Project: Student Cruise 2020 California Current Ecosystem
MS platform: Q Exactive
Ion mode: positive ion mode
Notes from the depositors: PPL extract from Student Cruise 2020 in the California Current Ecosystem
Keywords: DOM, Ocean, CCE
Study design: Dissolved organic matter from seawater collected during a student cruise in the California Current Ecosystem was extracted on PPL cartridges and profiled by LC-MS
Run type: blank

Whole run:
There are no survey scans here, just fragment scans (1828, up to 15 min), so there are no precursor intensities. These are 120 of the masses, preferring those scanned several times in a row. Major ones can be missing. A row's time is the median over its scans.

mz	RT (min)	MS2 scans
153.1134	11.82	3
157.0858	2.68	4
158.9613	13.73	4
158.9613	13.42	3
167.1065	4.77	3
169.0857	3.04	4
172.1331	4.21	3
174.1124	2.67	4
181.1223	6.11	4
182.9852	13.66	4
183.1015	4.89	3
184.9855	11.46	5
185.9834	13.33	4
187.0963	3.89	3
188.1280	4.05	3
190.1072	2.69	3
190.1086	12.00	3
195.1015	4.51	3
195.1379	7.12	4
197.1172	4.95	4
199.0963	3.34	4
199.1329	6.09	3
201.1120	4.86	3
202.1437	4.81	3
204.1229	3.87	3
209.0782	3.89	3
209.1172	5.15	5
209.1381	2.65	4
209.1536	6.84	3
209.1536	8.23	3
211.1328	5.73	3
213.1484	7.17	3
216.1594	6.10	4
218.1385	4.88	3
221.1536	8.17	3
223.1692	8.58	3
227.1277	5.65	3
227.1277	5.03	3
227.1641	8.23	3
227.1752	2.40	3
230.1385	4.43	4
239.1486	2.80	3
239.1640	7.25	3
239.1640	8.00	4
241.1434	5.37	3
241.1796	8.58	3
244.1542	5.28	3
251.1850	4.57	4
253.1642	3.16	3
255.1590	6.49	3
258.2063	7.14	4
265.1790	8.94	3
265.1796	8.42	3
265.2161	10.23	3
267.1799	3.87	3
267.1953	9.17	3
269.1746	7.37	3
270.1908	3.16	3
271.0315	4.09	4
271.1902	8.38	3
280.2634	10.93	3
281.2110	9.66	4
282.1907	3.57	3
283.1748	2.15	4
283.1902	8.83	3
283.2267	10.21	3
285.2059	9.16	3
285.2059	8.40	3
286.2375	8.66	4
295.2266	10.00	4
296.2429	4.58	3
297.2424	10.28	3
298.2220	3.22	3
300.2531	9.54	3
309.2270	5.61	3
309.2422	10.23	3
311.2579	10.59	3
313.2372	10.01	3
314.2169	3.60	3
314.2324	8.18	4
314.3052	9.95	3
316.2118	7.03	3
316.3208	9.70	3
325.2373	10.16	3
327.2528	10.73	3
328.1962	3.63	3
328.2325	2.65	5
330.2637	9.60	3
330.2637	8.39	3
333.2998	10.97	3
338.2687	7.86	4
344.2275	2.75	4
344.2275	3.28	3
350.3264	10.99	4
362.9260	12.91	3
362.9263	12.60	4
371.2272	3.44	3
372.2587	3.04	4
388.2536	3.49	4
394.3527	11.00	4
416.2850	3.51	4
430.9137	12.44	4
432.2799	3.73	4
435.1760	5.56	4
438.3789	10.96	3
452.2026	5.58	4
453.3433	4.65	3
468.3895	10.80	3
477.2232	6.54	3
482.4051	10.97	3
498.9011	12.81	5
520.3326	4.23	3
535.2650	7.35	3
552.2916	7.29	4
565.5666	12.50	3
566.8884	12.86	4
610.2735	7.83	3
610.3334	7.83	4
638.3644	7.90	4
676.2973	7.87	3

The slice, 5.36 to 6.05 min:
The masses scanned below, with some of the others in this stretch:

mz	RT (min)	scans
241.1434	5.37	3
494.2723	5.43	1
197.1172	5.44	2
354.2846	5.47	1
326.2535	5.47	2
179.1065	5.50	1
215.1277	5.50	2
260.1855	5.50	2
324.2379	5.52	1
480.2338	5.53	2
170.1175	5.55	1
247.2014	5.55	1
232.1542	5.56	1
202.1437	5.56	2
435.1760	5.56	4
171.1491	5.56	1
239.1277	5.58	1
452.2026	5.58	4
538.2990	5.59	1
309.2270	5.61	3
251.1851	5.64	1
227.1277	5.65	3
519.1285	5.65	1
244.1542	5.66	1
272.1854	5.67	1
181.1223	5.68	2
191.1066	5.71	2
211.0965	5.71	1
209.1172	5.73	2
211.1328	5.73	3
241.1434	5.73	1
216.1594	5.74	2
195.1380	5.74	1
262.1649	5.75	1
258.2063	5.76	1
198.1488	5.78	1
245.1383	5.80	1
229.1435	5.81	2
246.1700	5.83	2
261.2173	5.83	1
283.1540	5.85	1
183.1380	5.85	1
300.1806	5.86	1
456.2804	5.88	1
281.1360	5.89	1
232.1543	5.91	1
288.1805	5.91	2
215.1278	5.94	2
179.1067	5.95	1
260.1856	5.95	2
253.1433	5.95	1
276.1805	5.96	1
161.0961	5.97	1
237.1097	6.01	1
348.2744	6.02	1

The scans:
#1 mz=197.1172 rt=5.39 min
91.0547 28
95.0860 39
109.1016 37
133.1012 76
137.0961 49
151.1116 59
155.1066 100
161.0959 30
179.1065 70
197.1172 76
The ion is C11H17O3+.
Peak formulas, by exact mass: 197.1172 = precursor; 179.1065 = C11H15O2+ loss of H2O; 161.0959 = C11H13O+ loss of 2 H2O; 155.1066 = C9H15O2+ loss of C2H2O; 151.1116 = C10H15O+ loss of CH2O2; 137.0961 = C9H13O+ loss of C2H4O2; 133.1012 = C10H13+ loss of CH2O2 + H2O; 109.1016 = C8H13+ loss of C3H4O3; 95.0860 = C7H11+; 91.0547 = C7H7+

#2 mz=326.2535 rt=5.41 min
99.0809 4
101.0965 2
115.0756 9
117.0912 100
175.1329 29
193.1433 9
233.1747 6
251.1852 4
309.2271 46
[M+NH4]+ of C15H32O6; a weak lead is PPG (5), CC(O)COC(C)COC(C)COC(C)COC(C)CO or something close to it. Class: Organooxygen compounds.
Peak formulas, by exact mass: 309.2271 = C15H33O6+ loss of NH3; 251.1852 = C12H27O5+ loss of C3H9NO; 233.1747 = C12H25O4+; 193.1433 = C9H21O4+; 175.1329 = C9H19O3+; 117.0912 = C6H13O2+; 115.0756 = C6H11O2+
Ranked candidates for C15H32O6 [M+NH4]+: PPG (5), CC(O)COC(C)COC(C)COC(C)COC(C)CO, p=33%; OCCCOCCCOCCCOCCCOCCCO, p=22%; CC(O)COCC(C)OCC(C)OCC(C)OCC(C)O (in silico), p=6%; CC(O)COC(C)COCC(C)OCC(C)OCC(C)O, p=4%; CC(O)COCC(C)OC(C)COCC(C)OC(C)CO, p=3%; something else, p=32%

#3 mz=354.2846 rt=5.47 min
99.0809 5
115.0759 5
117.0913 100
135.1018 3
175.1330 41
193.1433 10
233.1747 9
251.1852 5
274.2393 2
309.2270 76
C17H40NO6+; most likely C17H36O6 as [M+NH4]+. No structure assigned.
Peak formulas, by exact mass: 251.1852 = C12H27O5+; 193.1433 = C9H21O4+; 175.1330 = C9H19O3+; 117.0913 = C6H13O2+; 115.0759 = C6H11O2+; 99.0809 = C6H11O+
Ranked candidates for C17H36O6 [M+NH4]+: CCOCC(C)OCC(C)OCC(C)OCC(C)OCC(C)O, p=43%; CCOC(C)COC(C)COC(C)COC(C)COC(C)CO, p=11%; CCOCCCOCCCOCCCOCCCOCCCO (in silico), p=3%; something else, p=43%

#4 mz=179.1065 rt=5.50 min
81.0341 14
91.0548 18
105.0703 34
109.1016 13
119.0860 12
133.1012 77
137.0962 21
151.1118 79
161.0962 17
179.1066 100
The ion is C11H15O2+. Possibly formed in the source.
Peak formulas, by exact mass: 179.1066 = precursor; 161.0962 = C11H13O+ loss of H2O; 151.1118 = C10H15O+ loss of CO; 137.0962 = C9H13O+ loss of C2H2O; 133.1012 = C10H13+ loss of CH2O2; 119.0860 = C9H11+ loss of C2H4O2; 109.1016 = C8H13+ loss of C3H2O2; 105.0703 = C8H9+ loss of C3H6O2; 91.0548 = C7H7+ loss of C4H8O2; 81.0341 = C5H5O+ loss of C6H10O

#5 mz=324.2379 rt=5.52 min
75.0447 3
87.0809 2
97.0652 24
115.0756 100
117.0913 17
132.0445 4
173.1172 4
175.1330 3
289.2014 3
C15H34NO6+; most likely C15H30O6 as [M+NH4]+. No structure assigned.
Peak formulas, by exact mass: 173.1172 = C9H17O3+; 117.0913 = C6H13O2+; 115.0756 = C6H11O2+; 97.0652 = C6H9O+

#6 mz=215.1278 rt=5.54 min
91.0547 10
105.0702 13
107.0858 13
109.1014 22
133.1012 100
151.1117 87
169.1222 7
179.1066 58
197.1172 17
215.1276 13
The ion is C11H19O4+.
Peak formulas, by exact mass: 215.1276 = precursor; 197.1172 = C11H17O3+ loss of H2O; 179.1066 = C11H15O2+ loss of 2 H2O; 169.1222 = C10H17O2+ loss of CH2O2; 151.1117 = C10H15O+ loss of CH2O2 + H2O; 133.1012 = C10H13+; 109.1014 = C8H13+; 107.0858 = C8H11+; 105.0702 = C8H9+; 91.0547 = C7H7+

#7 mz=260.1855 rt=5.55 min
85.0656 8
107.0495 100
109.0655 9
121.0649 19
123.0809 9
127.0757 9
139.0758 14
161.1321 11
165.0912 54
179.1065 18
C13H26NO4+; most likely C13H22O4 as [M+NH4]+. No structure assigned.
Peak formulas, by exact mass: 179.1065 = C11H15O2+; 165.0912 = C10H13O2+; 161.1321 = C12H17+; 139.0758 = C8H11O2+; 127.0757 = C7H11O2+; 123.0809 = C8H11O+; 121.0649 = C8H9O+; 109.0655 = C7H9O+; 107.0495 = C7H7O+; 85.0656 = C5H9O+

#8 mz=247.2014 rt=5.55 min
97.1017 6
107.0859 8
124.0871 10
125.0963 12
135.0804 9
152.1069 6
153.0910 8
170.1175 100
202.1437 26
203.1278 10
Ion formula probably C12H27N2O3+.
Peak formulas, by exact mass: 202.1437 = C10H20NO3+ loss of C2H7N; 170.1175 = C9H16NO2+; 152.1069 = C9H14NO+; 135.0804 = C9H11O+; 125.0963 = C8H13O+; 107.0859 = C8H11+; 97.1017 = C7H13+

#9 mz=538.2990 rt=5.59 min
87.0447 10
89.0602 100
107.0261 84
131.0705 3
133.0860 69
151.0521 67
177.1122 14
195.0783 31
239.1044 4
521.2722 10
C22H49ClNO11+; most likely C22H45ClO11 as [M+NH4]+. No structure assigned.
Peak formulas, by exact mass: 521.2722 = C22H46ClO11+ loss of NH3; 195.0783 = C8H16ClO3+; 177.1122 = C8H17O4+; 151.0521 = C6H12ClO2+; 133.0860 = C6H13O3+; 107.0261 = C4H8ClO+; 89.0602 = C4H9O2+; 87.0447 = C4H7O2+
Ranked candidates for C22H45ClO11 [M+NH4]+: OCCOCCOCCOCCOCCOCCOCCOCCOCCOCCOCCCl, p=46%; something else, p=54%

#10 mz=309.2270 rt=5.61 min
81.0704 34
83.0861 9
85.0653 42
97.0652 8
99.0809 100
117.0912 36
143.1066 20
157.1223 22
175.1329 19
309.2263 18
C15H33O6+; most likely C15H32O6 as [M+H]+. No structure assigned.
Peak formulas, by exact mass: 309.2263 = precursor; 175.1329 = C9H19O3+; 157.1223 = C9H17O2+; 143.1066 = C8H15O2+; 117.0912 = C6H13O2+; 99.0809 = C6H11O+; 97.0652 = C6H9O+; 85.0653 = C5H9O+; 83.0861 = C6H11+; 81.0704 = C6H9+
Ranked candidates for C15H32O6 [M+H]+: 1-[2,2-bis(2-hydroxypropoxymethyl)butoxy]propan-2-ol, CCC(COCC(C)O)(COCC(C)O)COCC(C)O, p=8%; 3-[2,2-bis(3-hydroxypropoxymethyl)butoxy]propan-1-ol, CCC(COCCCO)(COCCCO)COCCCO, p=7%; something else, p=85%

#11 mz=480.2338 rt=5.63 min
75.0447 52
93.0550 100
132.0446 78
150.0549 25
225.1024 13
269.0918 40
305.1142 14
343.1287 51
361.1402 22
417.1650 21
Low-mass fragments fit 150.0549 C8H8NO2+, 93.0550 C3H9O3+, 75.0447 C3H7O2+.

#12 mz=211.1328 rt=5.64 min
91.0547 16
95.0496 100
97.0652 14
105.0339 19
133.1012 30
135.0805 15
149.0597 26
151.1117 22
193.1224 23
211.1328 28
The ion is C12H19O3+.
Peak formulas, by exact mass: 211.1328 = precursor; 193.1224 = C12H17O2+ loss of H2O; 151.1117 = C10H15O+ loss of C2H4O2; 149.0597 = C9H9O2+; 135.0805 = C9H11O+ loss of C3H8O2; 133.1012 = C10H13+ loss of C2H6O3; 105.0339 = C7H5O+; 97.0652 = C6H9O+; 95.0496 = C6H7O+; 91.0547 = C7H7+

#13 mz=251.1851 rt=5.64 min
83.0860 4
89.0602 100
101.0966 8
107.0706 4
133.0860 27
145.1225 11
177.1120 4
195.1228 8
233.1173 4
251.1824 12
C12H26O5, seen as [M+H]+. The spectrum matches Tetraethyleneglycol monobutyl ether, CCCCOCCOCCOCCOCCO (MSI level 2).
Peak formulas, by exact mass: 195.1228 = C8H19O5+ (piece *OCCOCCOCCOCCO); 177.1120 = C8H17O4+ (piece *CCOCCOCCOCCO); 145.1225 = C8H17O2+ (piece *CCOCCOCCCC); 133.0860 = C6H13O3+ (piece *CCOCCOCCO); 107.0706 = C4H11O3+ (piece *OCCOCCO); 101.0966 = C6H13O+ (piece *CCOCCCC); 89.0602 = C4H9O2+ (piece *CCOCCO); 83.0860 = C6H11+

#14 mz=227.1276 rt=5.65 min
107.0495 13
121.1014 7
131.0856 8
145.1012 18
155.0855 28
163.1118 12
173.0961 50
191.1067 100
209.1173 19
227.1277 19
The ion is C12H19O4+.
Peak formulas, by exact mass: 227.1277 = precursor; 209.1173 = C12H17O3+ loss of H2O; 191.1067 = C12H15O2+ loss of 2 H2O; 173.0961 = C12H13O+ loss of 3 H2O; 163.1118 = C11H15O+ loss of CH2O2 + H2O; 155.0855 = C12H11+; 145.1012 = C11H13+; 131.0856 = C10H11+; 107.0495 = C7H7O+

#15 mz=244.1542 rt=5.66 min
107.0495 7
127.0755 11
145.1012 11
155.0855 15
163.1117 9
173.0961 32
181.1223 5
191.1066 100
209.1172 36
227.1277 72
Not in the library, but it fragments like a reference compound (NC(CCCCCC(=O)O)CCCCC(=O)O) offset by -2.0157 = -H2. So [M+H]+ of C12H21NO4. The link is tentative.
Peak formulas, by exact mass: 227.1277 = C12H19O4+ loss of NH3; 209.1172 = C12H17O3+ loss of H2O + NH3; 191.1066 = C12H15O2+ loss of 2 H2O + NH3; 173.0961 = C12H13O+; 163.1117 = C11H15O+; 155.0855 = C12H11+; 145.1012 = C11H13+; 127.0755 = C7H11O2+; 107.0495 = C7H7O+

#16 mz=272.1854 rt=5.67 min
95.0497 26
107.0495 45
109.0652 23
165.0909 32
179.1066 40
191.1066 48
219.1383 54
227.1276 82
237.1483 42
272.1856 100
C14H26NO4+; most likely C14H22O4 as [M+NH4]+. No structure assigned.
Peak formulas, by exact mass: 272.1856 = precursor; 237.1483 = C14H21O3+ loss of H2O + NH3; 227.1276 = C12H19O4+ loss of C2H7N; 219.1383 = C14H19O2+ loss of 2 H2O + NH3; 191.1066 = C12H15O2+; 179.1066 = C11H15O2+; 109.0652 = C7H9O+; 107.0495 = C7H7O+; 95.0497 = C6H7O+

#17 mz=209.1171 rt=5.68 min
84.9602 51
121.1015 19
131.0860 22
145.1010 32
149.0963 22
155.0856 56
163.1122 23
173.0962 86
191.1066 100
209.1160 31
The ion is C12H17O3+.
Peak formulas, by exact mass: 209.1160 = precursor; 191.1066 = C12H15O2+ loss of H2O; 173.0962 = C12H13O+ loss of 2 H2O; 163.1122 = C11H15O+ loss of CH2O2; 155.0856 = C12H11+ loss of 3 H2O; 149.0963 = C10H13O+ loss of C2H4O2; 145.1010 = C11H13+ loss of CH2O2 + H2O; 131.0860 = C10H11+ loss of C2H6O3

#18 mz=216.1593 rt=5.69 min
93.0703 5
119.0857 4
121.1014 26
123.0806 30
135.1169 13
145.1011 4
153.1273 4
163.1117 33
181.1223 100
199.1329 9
C11H22NO3+; most likely C11H18O3 as [M+NH4]+. No structure assigned.
Peak formulas, by exact mass: 199.1329 = C11H19O3+ loss of NH3; 181.1223 = C11H17O2+ loss of H2O + NH3; 163.1117 = C11H15O+ loss of 2 H2O + NH3; 145.1011 = C11H13+; 135.1169 = C10H15+; 123.0806 = C8H11O+; 93.0703 = C7H9+
Ranked candidates for C11H18O3 [M+NH4]+: 5-(6-oxoheptyl)oxolan-2-one, CC(=O)CCCCCC1CCC(=O)O1, p=30%; undecane-2,5,10-trione, CC(=O)CCCCC(=O)CCC(C)=O, p=12%; CC(=O)CCCCC1OC(=O)CC1C (in silico), p=4%; something else, p=54%

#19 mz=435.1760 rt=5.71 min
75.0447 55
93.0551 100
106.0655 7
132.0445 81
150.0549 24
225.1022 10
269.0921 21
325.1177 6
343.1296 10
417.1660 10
C21H27N2O8+; most likely C21H26N2O8 as [M+H]+. No structure assigned.
Peak formulas, by exact mass: 417.1660 = C21H25N2O7+ loss of H2O; 343.1296 = C18H19N2O5+ loss of C3H8O3; 269.0921 = C15H13N2O3+; 225.1022 = C14H13N2O+; 150.0549 = C8H8NO2+; 132.0445 = C8H6NO+; 106.0655 = C7H8N+; 93.0551 = C3H9O3+; 75.0447 = C3H7O2+
Ranked candidates for C21H26N2O8 [M+H]+: O=C(Nc1ccc(Cc2ccc(NC(=O)OCC(O)CO)cc2)cc1)OCC(O)CO (in silico), p=20%; O=C(Nc1ccc(Cc2ccc(NC(=O)OC(CO)CO)cc2)cc1)OC(CO)CO, p=3%; something else, p=77%

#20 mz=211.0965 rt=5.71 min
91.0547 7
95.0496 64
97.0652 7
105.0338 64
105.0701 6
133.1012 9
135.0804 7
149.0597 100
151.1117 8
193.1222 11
[M+H]+ of C11H14O4; best candidate, uncertain: 2-(2-Hydroxyethoxy)ethyl benzoate, O=C(OCCOCCO)c1ccccc1.
Peak formulas, by exact mass: 149.0597 = C9H9O2+ loss of C2H6O2; 135.0804 = C9H11O+ loss of C2H4O3; 133.1012 = C10H13+ loss of CH2O4; 105.0701 = C8H9+; 105.0338 = C7H5O+; 97.0652 = C6H9O+; 95.0496 = C6H7O+; 91.0547 = C7H7+
Ranked candidates for C11H14O4 [M+H]+: 2-(2-Hydroxyethoxy)ethyl benzoate, O=C(OCCOCCO)c1ccccc1, p=54%; something else, p=46%

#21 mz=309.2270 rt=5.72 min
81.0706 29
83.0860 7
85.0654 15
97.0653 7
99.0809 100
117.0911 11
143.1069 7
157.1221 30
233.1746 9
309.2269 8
C15H33O6+; most likely C15H32O6 as [M+H]+. No structure assigned.
Peak formulas, by exact mass: 309.2269 = precursor; 233.1746 = C12H25O4+ loss of C3H8O2; 157.1221 = C9H17O2+; 143.1069 = C8H15O2+; 117.0911 = C6H13O2+; 99.0809 = C6H11O+; 97.0653 = C6H9O+; 85.0654 = C5H9O+; 83.0860 = C6H11+; 81.0706 = C6H9+
Ranked candidates for C15H32O6 [M+H]+: 1-[2,2-bis(2-hydroxypropoxymethyl)butoxy]propan-2-ol, CCC(COCC(C)O)(COCC(C)O)COCC(C)O, p=8%; 3-[2,2-bis(3-hydroxypropoxymethyl)butoxy]propan-1-ol, CCC(COCCCO)(COCCCO)COCCCO, p=7%; something else, p=85%

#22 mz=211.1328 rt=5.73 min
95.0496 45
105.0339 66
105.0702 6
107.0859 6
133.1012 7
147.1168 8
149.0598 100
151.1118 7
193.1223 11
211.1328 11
The ion is C12H19O3+. Possibly formed in the source.
Peak formulas, by exact mass: 211.1328 = precursor; 193.1223 = C12H17O2+ loss of H2O; 151.1118 = C10H15O+ loss of C2H4O2; 149.0598 = C9H9O2+; 147.1168 = C11H15+ loss of CH2O2 + H2O; 133.1012 = C10H13+ loss of C2H6O3; 107.0859 = C8H11+; 105.0702 = C8H9+; 105.0339 = C7H5O+; 95.0496 = C6H7O+

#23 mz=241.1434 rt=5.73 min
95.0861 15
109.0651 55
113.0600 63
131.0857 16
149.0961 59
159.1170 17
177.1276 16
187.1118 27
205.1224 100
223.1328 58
The ion is C13H21O4+.
Peak formulas, by exact mass: 223.1328 = C13H19O3+ loss of H2O; 205.1224 = C13H17O2+ loss of 2 H2O; 187.1118 = C13H15O+ loss of 3 H2O; 177.1276 = C12H17O+ loss of CH2O2 + H2O; 159.1170 = C12H15+; 149.0961 = C10H13O+ loss of C3H8O3; 131.0857 = C10H11+; 113.0600 = C6H9O2+; 109.0651 = C7H9O+; 95.0861 = C7H11+

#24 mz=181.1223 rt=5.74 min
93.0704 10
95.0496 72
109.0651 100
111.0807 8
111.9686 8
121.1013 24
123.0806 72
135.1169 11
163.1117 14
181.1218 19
Elutes with scan 18, and the two masses fit one molecule, C11H18O3, as [M+NH4]+ there and [M+H-H2O]+ here. That would make the ion C11H17O2+.
Peak formulas, by exact mass: 181.1218 = precursor; 163.1117 = C11H15O+ loss of H2O; 135.1169 = C10H15+ loss of CH2O2; 123.0806 = C8H11O+ loss of C3H6O; 111.0807 = C7H11O+ loss of C4H6O; 109.0651 = C7H9O+ loss of C4H8O; 95.0496 = C6H7O+ loss of C5H10O; 93.0704 = C7H9+ loss of C4H8O2

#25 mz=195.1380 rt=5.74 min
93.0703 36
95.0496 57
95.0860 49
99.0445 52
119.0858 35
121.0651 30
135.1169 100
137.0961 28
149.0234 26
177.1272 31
The ion is C12H19O2+.
Peak formulas, by exact mass: 177.1272 = C12H17O+ loss of H2O; 137.0961 = C9H13O+ loss of C3H6O; 135.1169 = C10H15+ loss of C2H4O2; 121.0651 = C8H9O+ loss of C4H10O; 119.0858 = C9H11+ loss of C3H8O2; 99.0445 = C5H7O2+ loss of C7H12; 95.0860 = C7H11+; 95.0496 = C6H7O+; 93.0703 = C7H9+

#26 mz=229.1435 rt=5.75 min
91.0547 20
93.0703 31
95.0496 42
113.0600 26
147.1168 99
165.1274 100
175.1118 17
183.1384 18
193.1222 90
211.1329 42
Tentatively the lipid FA 12:2;O2 (C12H20O4, [M+H]+).
Peak formulas, by exact mass: 211.1329 = C12H19O3+ loss of H2O; 193.1222 = C12H17O2+ loss of 2 H2O; 183.1384 = C11H19O2+ loss of CH2O2; 175.1118 = C12H15O+ loss of 3 H2O; 165.1274 = C11H17O+ loss of CH2O2 + H2O; 147.1168 = C11H15+; 113.0600 = C6H9O2+; 95.0496 = C6H7O+; 93.0703 = C7H9+; 91.0547 = C7H7+

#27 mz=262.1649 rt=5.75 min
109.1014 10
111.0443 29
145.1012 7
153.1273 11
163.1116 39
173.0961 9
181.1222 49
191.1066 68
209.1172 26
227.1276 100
C12H24NO5+; most likely C12H20O5 as [M+NH4]+. No structure assigned.
Peak formulas, by exact mass: 227.1276 = C12H19O4+ loss of H2O + NH3; 209.1172 = C12H17O3+ loss of 2 H2O + NH3; 191.1066 = C12H15O2+; 181.1222 = C11H17O2+; 173.0961 = C12H13O+; 163.1116 = C11H15O+; 153.1273 = C10H17O+; 145.1012 = C11H13+; 111.0443 = C6H7O2+; 109.1014 = C8H13+

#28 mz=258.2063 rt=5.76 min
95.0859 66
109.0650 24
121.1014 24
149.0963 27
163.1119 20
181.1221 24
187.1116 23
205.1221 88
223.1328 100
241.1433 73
Ion formula probably C14H28NO3+. Some main peaks are unassigned, so the spectrum may be mixed.

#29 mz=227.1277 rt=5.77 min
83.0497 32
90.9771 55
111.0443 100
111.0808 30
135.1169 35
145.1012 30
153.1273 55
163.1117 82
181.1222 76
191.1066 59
Appears at about the same time as scan 15, and together they fit one molecule, C12H21NO4, as [M+H]+ there and [M+H-NH3]+ here. So this ion is probably C12H19O4+.
Peak formulas, by exact mass: 191.1066 = C12H15O2+ loss of 2 H2O; 181.1222 = C11H17O2+ loss of CH2O2; 163.1117 = C11H15O+ loss of CH2O2 + H2O; 153.1273 = C10H17O+ loss of C2H2O3; 145.1012 = C11H13+; 135.1169 = C10H15+ loss of C2H4O4; 111.0808 = C7H11O+; 111.0443 = C6H7O2+; 83.0497 = C5H7O+

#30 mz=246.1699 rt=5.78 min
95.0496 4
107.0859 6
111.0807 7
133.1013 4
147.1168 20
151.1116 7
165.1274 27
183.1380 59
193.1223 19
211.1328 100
C12H24NO4+; most likely C12H20O4 as [M+NH4]+. No structure assigned.
Peak formulas, by exact mass: 211.1328 = C12H19O3+ loss of H2O + NH3; 193.1223 = C12H17O2+ loss of 2 H2O + NH3; 183.1380 = C11H19O2+ loss of CH5NO2; 165.1274 = C11H17O+; 151.1116 = C10H15O+; 147.1168 = C11H15+; 133.1013 = C10H13+; 111.0807 = C7H11O+; 107.0859 = C8H11+; 95.0496 = C6H7O+

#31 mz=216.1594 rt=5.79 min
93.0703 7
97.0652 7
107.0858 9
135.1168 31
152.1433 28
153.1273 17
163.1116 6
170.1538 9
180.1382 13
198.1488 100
C11H22NO3+; most likely C11H21NO3 as [M+H]+. No structure assigned.
Peak formulas, by exact mass: 198.1488 = C11H20NO2+ loss of H2O; 180.1382 = C11H18NO+ loss of 2 H2O; 170.1538 = C10H20NO+ loss of CH2O2; 163.1116 = C11H15O+ loss of 2 H2O + NH3; 153.1273 = C10H17O+ loss of CH5NO2; 152.1433 = C10H18N+ loss of CH2O2 + H2O; 135.1168 = C10H15+; 107.0858 = C8H11+; 97.0652 = C6H9O+; 93.0703 = C7H9+
Ranked candidates for C11H21NO3 [M+H]+: 11-amino-11-oxoundecanoic acid, NC(=O)CCCCCCCCCC(=O)O (in silico), p=19%; 11-amino-2-oxoundecanoic acid, NCCCCCCCCCC(=O)C(=O)O, p=3%; something else, p=78%

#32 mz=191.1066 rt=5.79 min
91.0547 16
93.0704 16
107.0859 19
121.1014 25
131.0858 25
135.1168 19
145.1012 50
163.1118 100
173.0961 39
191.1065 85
The ion is C12H15O2+.
Peak formulas, by exact mass: 191.1065 = precursor; 173.0961 = C12H13O+ loss of H2O; 163.1118 = C11H15O+ loss of CO; 145.1012 = C11H13+ loss of CH2O2; 135.1168 = C10H15+ loss of C2O2; 131.0858 = C10H11+ loss of C2H4O2; 107.0859 = C8H11+ loss of C4H4O2; 93.0704 = C7H9+ loss of C5H6O2; 91.0547 = C7H7+

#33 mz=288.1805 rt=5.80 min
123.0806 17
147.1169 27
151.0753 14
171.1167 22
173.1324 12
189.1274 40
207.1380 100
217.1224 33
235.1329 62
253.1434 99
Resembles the [M+NH4]+ spectrum of 4-Oxododecanedioic acid (O=C(O)CCCCCCCC(=O)CCC(=O)O, m/z 262.1649); the precursor differs by +C2H2. Likely C14H22O5, observed as [M+NH4]+. The formula is firmer than the structure.
Peak formulas, by exact mass: 253.1434 = C14H21O4+ loss of H2O + NH3; 235.1329 = C14H19O3+ loss of 2 H2O + NH3; 217.1224 = C14H17O2+; 207.1380 = C13H19O2+; 189.1274 = C13H17O+; 173.1324 = C13H17+; 171.1167 = C13H15+; 151.0753 = C9H11O2+; 147.1169 = C11H15+; 123.0806 = C8H11O+

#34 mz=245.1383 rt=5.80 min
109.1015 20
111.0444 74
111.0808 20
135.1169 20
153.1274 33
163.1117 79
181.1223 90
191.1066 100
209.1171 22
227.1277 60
Appears at about the same time as scan 27, and together they fit one molecule, C12H20O5, as [M+NH4]+ there and [M+H]+ here. The ion is then C12H21O5+.
Peak formulas, by exact mass: 227.1277 = C12H19O4+ loss of H2O; 209.1171 = C12H17O3+ loss of 2 H2O; 191.1066 = C12H15O2+ loss of 3 H2O; 181.1223 = C11H17O2+ loss of CH2O2 + H2O; 163.1117 = C11H15O+; 153.1274 = C10H17O+ loss of C2H4O4; 135.1169 = C10H15+; 111.0808 = C7H11O+; 111.0444 = C6H7O2+; 109.1015 = C8H13+
Ranked candidates for C12H20O5 [M+H]+: 4-Oxododecanedioic acid, O=C(O)CCCCCCCC(=O)CCC(=O)O, p=18%; something else, p=82%

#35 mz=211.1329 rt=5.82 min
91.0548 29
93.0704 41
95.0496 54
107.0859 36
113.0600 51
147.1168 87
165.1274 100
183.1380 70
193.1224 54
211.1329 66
The ion is C12H19O3+. Possibly formed in the source.
Peak formulas, by exact mass: 211.1329 = precursor; 193.1224 = C12H17O2+ loss of H2O; 183.1380 = C11H19O2+ loss of CO; 165.1274 = C11H17O+ loss of CH2O2; 147.1168 = C11H15+ loss of CH2O2 + H2O; 113.0600 = C6H9O2+ loss of C6H10O; 107.0859 = C8H11+; 95.0496 = C6H7O+; 93.0704 = C7H9+; 91.0548 = C7H7+

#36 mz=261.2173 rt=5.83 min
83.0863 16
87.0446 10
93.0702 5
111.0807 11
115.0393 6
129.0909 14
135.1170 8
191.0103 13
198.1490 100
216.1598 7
Low-mass fragments fit 129.0909 C7H13O2+, 111.0807 C7H11O+, 87.0446 C4H7O2+. Formula candidates: C13H29N2O3+ 0.46.

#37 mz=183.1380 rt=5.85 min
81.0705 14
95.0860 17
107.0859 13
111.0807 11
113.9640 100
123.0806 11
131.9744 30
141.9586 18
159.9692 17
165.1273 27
C11H19O2+; most likely C11H18O2 as [M+H]+. No structure assigned. Some main peaks are unassigned, so the spectrum may be mixed.

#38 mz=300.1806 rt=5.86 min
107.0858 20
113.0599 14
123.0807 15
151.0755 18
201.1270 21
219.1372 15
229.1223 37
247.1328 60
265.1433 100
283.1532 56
C15H26NO5+; most likely C15H22O5 as [M+NH4]+. No structure assigned.
Peak formulas, by exact mass: 265.1433 = C15H21O4+ loss of H2O + NH3; 247.1328 = C15H19O3+ loss of 2 H2O + NH3; 229.1223 = C15H17O2+; 201.1270 = C14H17O+; 151.0755 = C9H11O2+; 123.0807 = C8H11O+; 113.0599 = C6H9O2+; 107.0858 = C8H11+

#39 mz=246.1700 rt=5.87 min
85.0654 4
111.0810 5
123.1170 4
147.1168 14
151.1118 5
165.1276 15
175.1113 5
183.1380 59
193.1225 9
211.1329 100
C12H24NO4+; most likely C12H20O4 as [M+NH4]+. No structure assigned.
Peak formulas, by exact mass: 211.1329 = C12H19O3+ loss of H2O + NH3; 193.1225 = C12H17O2+ loss of 2 H2O + NH3; 183.1380 = C11H19O2+ loss of CH5NO2; 175.1113 = C12H15O+; 165.1276 = C11H17O+; 151.1118 = C10H15O+; 147.1168 = C11H15+; 123.1170 = C9H15+; 111.0810 = C7H11O+; 85.0654 = C5H9O+

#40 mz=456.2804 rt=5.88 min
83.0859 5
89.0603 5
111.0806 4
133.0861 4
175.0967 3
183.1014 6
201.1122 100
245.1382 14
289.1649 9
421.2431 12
C20H42NO10+; most likely C20H38O10 as [M+NH4]+. No structure assigned.
Peak formulas, by exact mass: 421.2431 = C20H37O9+ loss of H2O + NH3; 245.1382 = C12H21O5+; 201.1122 = C10H17O4+; 183.1014 = C10H15O3+; 89.0603 = C4H9O2+; 83.0859 = C6H11+
Ranked candidates for C20H38O10 [M+NH4]+: O=C(O)CCCCCCC(=O)OCCOCCOCCOCCOCCOCCO (in silico), p=18%; something else, p=82%

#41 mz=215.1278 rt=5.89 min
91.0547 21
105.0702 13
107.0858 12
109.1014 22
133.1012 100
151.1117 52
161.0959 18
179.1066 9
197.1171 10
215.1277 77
Level 3: C11H18O4 | [M+H]+ | 2-Undecenedioic acid or isomer | O=C(O)C=CCCCCCCCC(=O)O.
Peak formulas, by exact mass: 215.1277 = precursor; 151.1117 = C10H15O+ loss of CH2O2 + H2O; 133.1012 = C10H13+; 109.1014 = C8H13+; 107.0858 = C8H11+; 105.0702 = C8H9+; 91.0547 = C7H7+

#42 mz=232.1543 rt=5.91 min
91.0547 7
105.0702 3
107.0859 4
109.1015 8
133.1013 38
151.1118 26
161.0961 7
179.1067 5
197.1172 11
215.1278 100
Appears at about the same time as scan 41, and the two masses fit one molecule, C11H18O4, as [M+H]+ there and [M+NH4]+ here. That would make the ion C11H22NO4+.
Peak formulas, by exact mass: 215.1278 = C11H19O4+ loss of NH3; 197.1172 = C11H17O3+ loss of H2O + NH3; 179.1067 = C11H15O2+ loss of 2 H2O + NH3; 161.0961 = C11H13O+; 151.1118 = C10H15O+; 133.1013 = C10H13+; 109.1015 = C8H13+; 91.0547 = C7H7+

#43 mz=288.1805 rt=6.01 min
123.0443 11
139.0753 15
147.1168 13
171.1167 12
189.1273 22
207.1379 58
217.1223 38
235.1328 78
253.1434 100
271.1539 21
C14H26NO5+; most likely C14H22O5 as [M+NH4]+. No structure assigned.
Peak formulas, by exact mass: 271.1539 = C14H23O5+ loss of NH3; 253.1434 = C14H21O4+ loss of H2O + NH3; 235.1328 = C14H19O3+ loss of 2 H2O + NH3; 217.1223 = C14H17O2+; 207.1379 = C13H19O2+; 189.1273 = C13H17O+; 171.1167 = C13H15+; 147.1168 = C11H15+; 139.0753 = C8H11O2+; 123.0443 = C7H7O2+

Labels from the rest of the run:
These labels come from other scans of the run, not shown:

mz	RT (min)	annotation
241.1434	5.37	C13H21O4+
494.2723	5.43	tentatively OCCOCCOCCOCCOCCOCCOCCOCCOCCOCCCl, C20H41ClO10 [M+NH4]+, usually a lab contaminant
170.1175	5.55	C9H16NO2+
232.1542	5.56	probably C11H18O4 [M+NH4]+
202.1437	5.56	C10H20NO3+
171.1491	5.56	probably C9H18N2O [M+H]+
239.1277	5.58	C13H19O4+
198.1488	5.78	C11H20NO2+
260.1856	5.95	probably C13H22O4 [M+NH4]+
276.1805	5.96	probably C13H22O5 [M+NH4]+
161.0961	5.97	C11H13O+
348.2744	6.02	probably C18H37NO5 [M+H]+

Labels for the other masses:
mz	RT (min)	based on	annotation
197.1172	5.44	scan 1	C11H17O3+
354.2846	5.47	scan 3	probably C17H36O6 [M+NH4]+
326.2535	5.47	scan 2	tentatively PPG (5) or an isomer, C15H32O6 [M+NH4]+, usually a lab contaminant
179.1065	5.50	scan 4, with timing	probably [M+H-2H2O]+ of the molecule that gives 232.1542 (C11H18O4)
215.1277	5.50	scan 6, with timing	probably [M+H]+ of the molecule that gives 232.1542 (C11H18O4)
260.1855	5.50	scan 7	probably C13H22O4 [M+NH4]+
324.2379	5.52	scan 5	probably C15H30O6 [M+NH4]+
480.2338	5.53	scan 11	unlabelled
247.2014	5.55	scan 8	tentatively C12H27N2O3+
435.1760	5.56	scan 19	probably C21H26N2O8 [M+H]+
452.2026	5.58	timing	probably [M+NH4]+ of the molecule that gives 435.1760 (C21H26N2O8)
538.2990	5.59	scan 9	probably C22H45ClO11 [M+NH4]+, in a PEG-type series, so probably a contaminant
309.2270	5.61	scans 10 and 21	probably C15H32O6 [M+H]+
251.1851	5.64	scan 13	putatively Tetraethyleneglycol monobutyl ether, C12H26O5 [M+H]+, usually a lab contaminant
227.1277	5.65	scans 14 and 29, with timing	probably [M+H-NH3]+ of the molecule that gives 244.1542 (C12H21NO4)
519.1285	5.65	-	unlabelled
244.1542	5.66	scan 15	probably C12H21NO4 [M+H]+
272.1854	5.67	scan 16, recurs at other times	probably C14H22O4 [M+NH4]+ (perhaps background, or a peak's tail)
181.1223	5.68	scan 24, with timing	probably [M+H-H2O]+ of the molecule that gives 216.1594 (C11H18O3)
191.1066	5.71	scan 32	C12H15O2+
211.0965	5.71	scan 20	tentatively 2-(2-Hydroxyethoxy)ethyl benzoate, C11H14O4 [M+H]+, usually a lab contaminant
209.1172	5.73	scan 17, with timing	probably [M+H-2H2O]+ of the molecule that gives 245.1383 (C12H20O5)
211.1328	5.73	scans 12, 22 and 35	C12H19O3+
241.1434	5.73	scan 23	C13H21O4+
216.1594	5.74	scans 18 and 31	probably C11H18O3 [M+NH4]+
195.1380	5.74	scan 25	C12H19O2+
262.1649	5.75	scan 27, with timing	probably [M+NH4]+ of the molecule that gives 245.1383 (C12H20O5)
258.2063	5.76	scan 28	tentatively C14H28NO3+ (the spectrum may be mixed)
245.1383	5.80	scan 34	probably C12H20O5 [M+H]+
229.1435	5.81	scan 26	tentatively FA 12:2;O2, C12H20O4 [M+H]+
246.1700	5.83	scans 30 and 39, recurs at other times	probably C12H20O4 [M+NH4]+ (perhaps background, or a peak's tail)
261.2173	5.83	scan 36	unlabelled
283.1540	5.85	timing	probably [M+H]+ of the molecule that gives 300.1806 (C15H22O5)
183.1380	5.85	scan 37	probably C11H18O2 [M+H]+ (the spectrum may be mixed)
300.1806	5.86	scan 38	probably C15H22O5 [M+NH4]+
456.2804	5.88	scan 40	probably C20H38O10 [M+NH4]+
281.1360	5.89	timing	probably [M+Na]+ of the molecule that gives 276.1805 (C13H22O5)
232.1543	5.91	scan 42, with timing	probably [M+NH4]+ of the molecule that gives 215.1278 (tentatively 2-Undecenedioic acid or an isomer)
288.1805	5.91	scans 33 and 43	probably C14H22O5 [M+NH4]+
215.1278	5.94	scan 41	tentatively 2-Undecenedioic acid or an isomer, C11H18O4 [M+H]+
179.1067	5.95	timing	probably [M+H-2H2O]+ of the molecule that gives 215.1278 (tentatively 2-Undecenedioic acid or an isomer)
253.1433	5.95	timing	probably [M+H-H2O]+ of the molecule that gives 288.1805 (C14H22O5)
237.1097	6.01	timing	probably [M+Na]+ of the molecule that gives 215.1278 (tentatively 2-Undecenedioic acid or an isomer)

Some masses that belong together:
- At 5.56 min, 3 masses probably come from one molecule, C11H18O4: 232.1542 [M+NH4]+, 215.1277 [M+H]+ and 179.1065 [M+H-2H2O]+.
- At 5.56 min, 2 masses probably come from one molecule, C21H26N2O8: 435.1760 [M+H]+ and 452.2026 [M+NH4]+.
- At 5.66 min, 2 masses probably come from one molecule, C12H21NO4: 244.1542 [M+H]+ and 227.1277 [M+H-NH3]+.
- At 5.74 min, 2 masses probably come from one molecule, C11H18O3: 216.1594 [M+NH4]+ and 181.1223 [M+H-H2O]+.
- At 5.80 min, 3 masses probably come from one molecule, C12H20O5: 245.1383 [M+H]+, 262.1649 [M+NH4]+ and 209.1172 [M+H-2H2O]+.
- At 5.86 min, 2 masses probably come from one molecule, C15H22O5: 300.1806 [M+NH4]+ and 283.1540 [M+H]+.
- At 5.91 min, 2 masses probably come from one molecule, C14H22O5: 288.1805 [M+NH4]+ and 253.1433 [M+H-H2O]+.
- At 5.94 min, 4 masses probably come from one molecule, tentatively 2-Undecenedioic acid or an isomer (C11H18O4): 215.1278 [M+H]+, 237.1097 [M+Na]+, 232.1543 [M+NH4]+ and 179.1067 [M+H-2H2O]+.
- At 5.96 min, 2 masses probably come from one molecule, C13H22O5: 276.1805 [M+NH4]+ and 281.1360 [M+Na]+.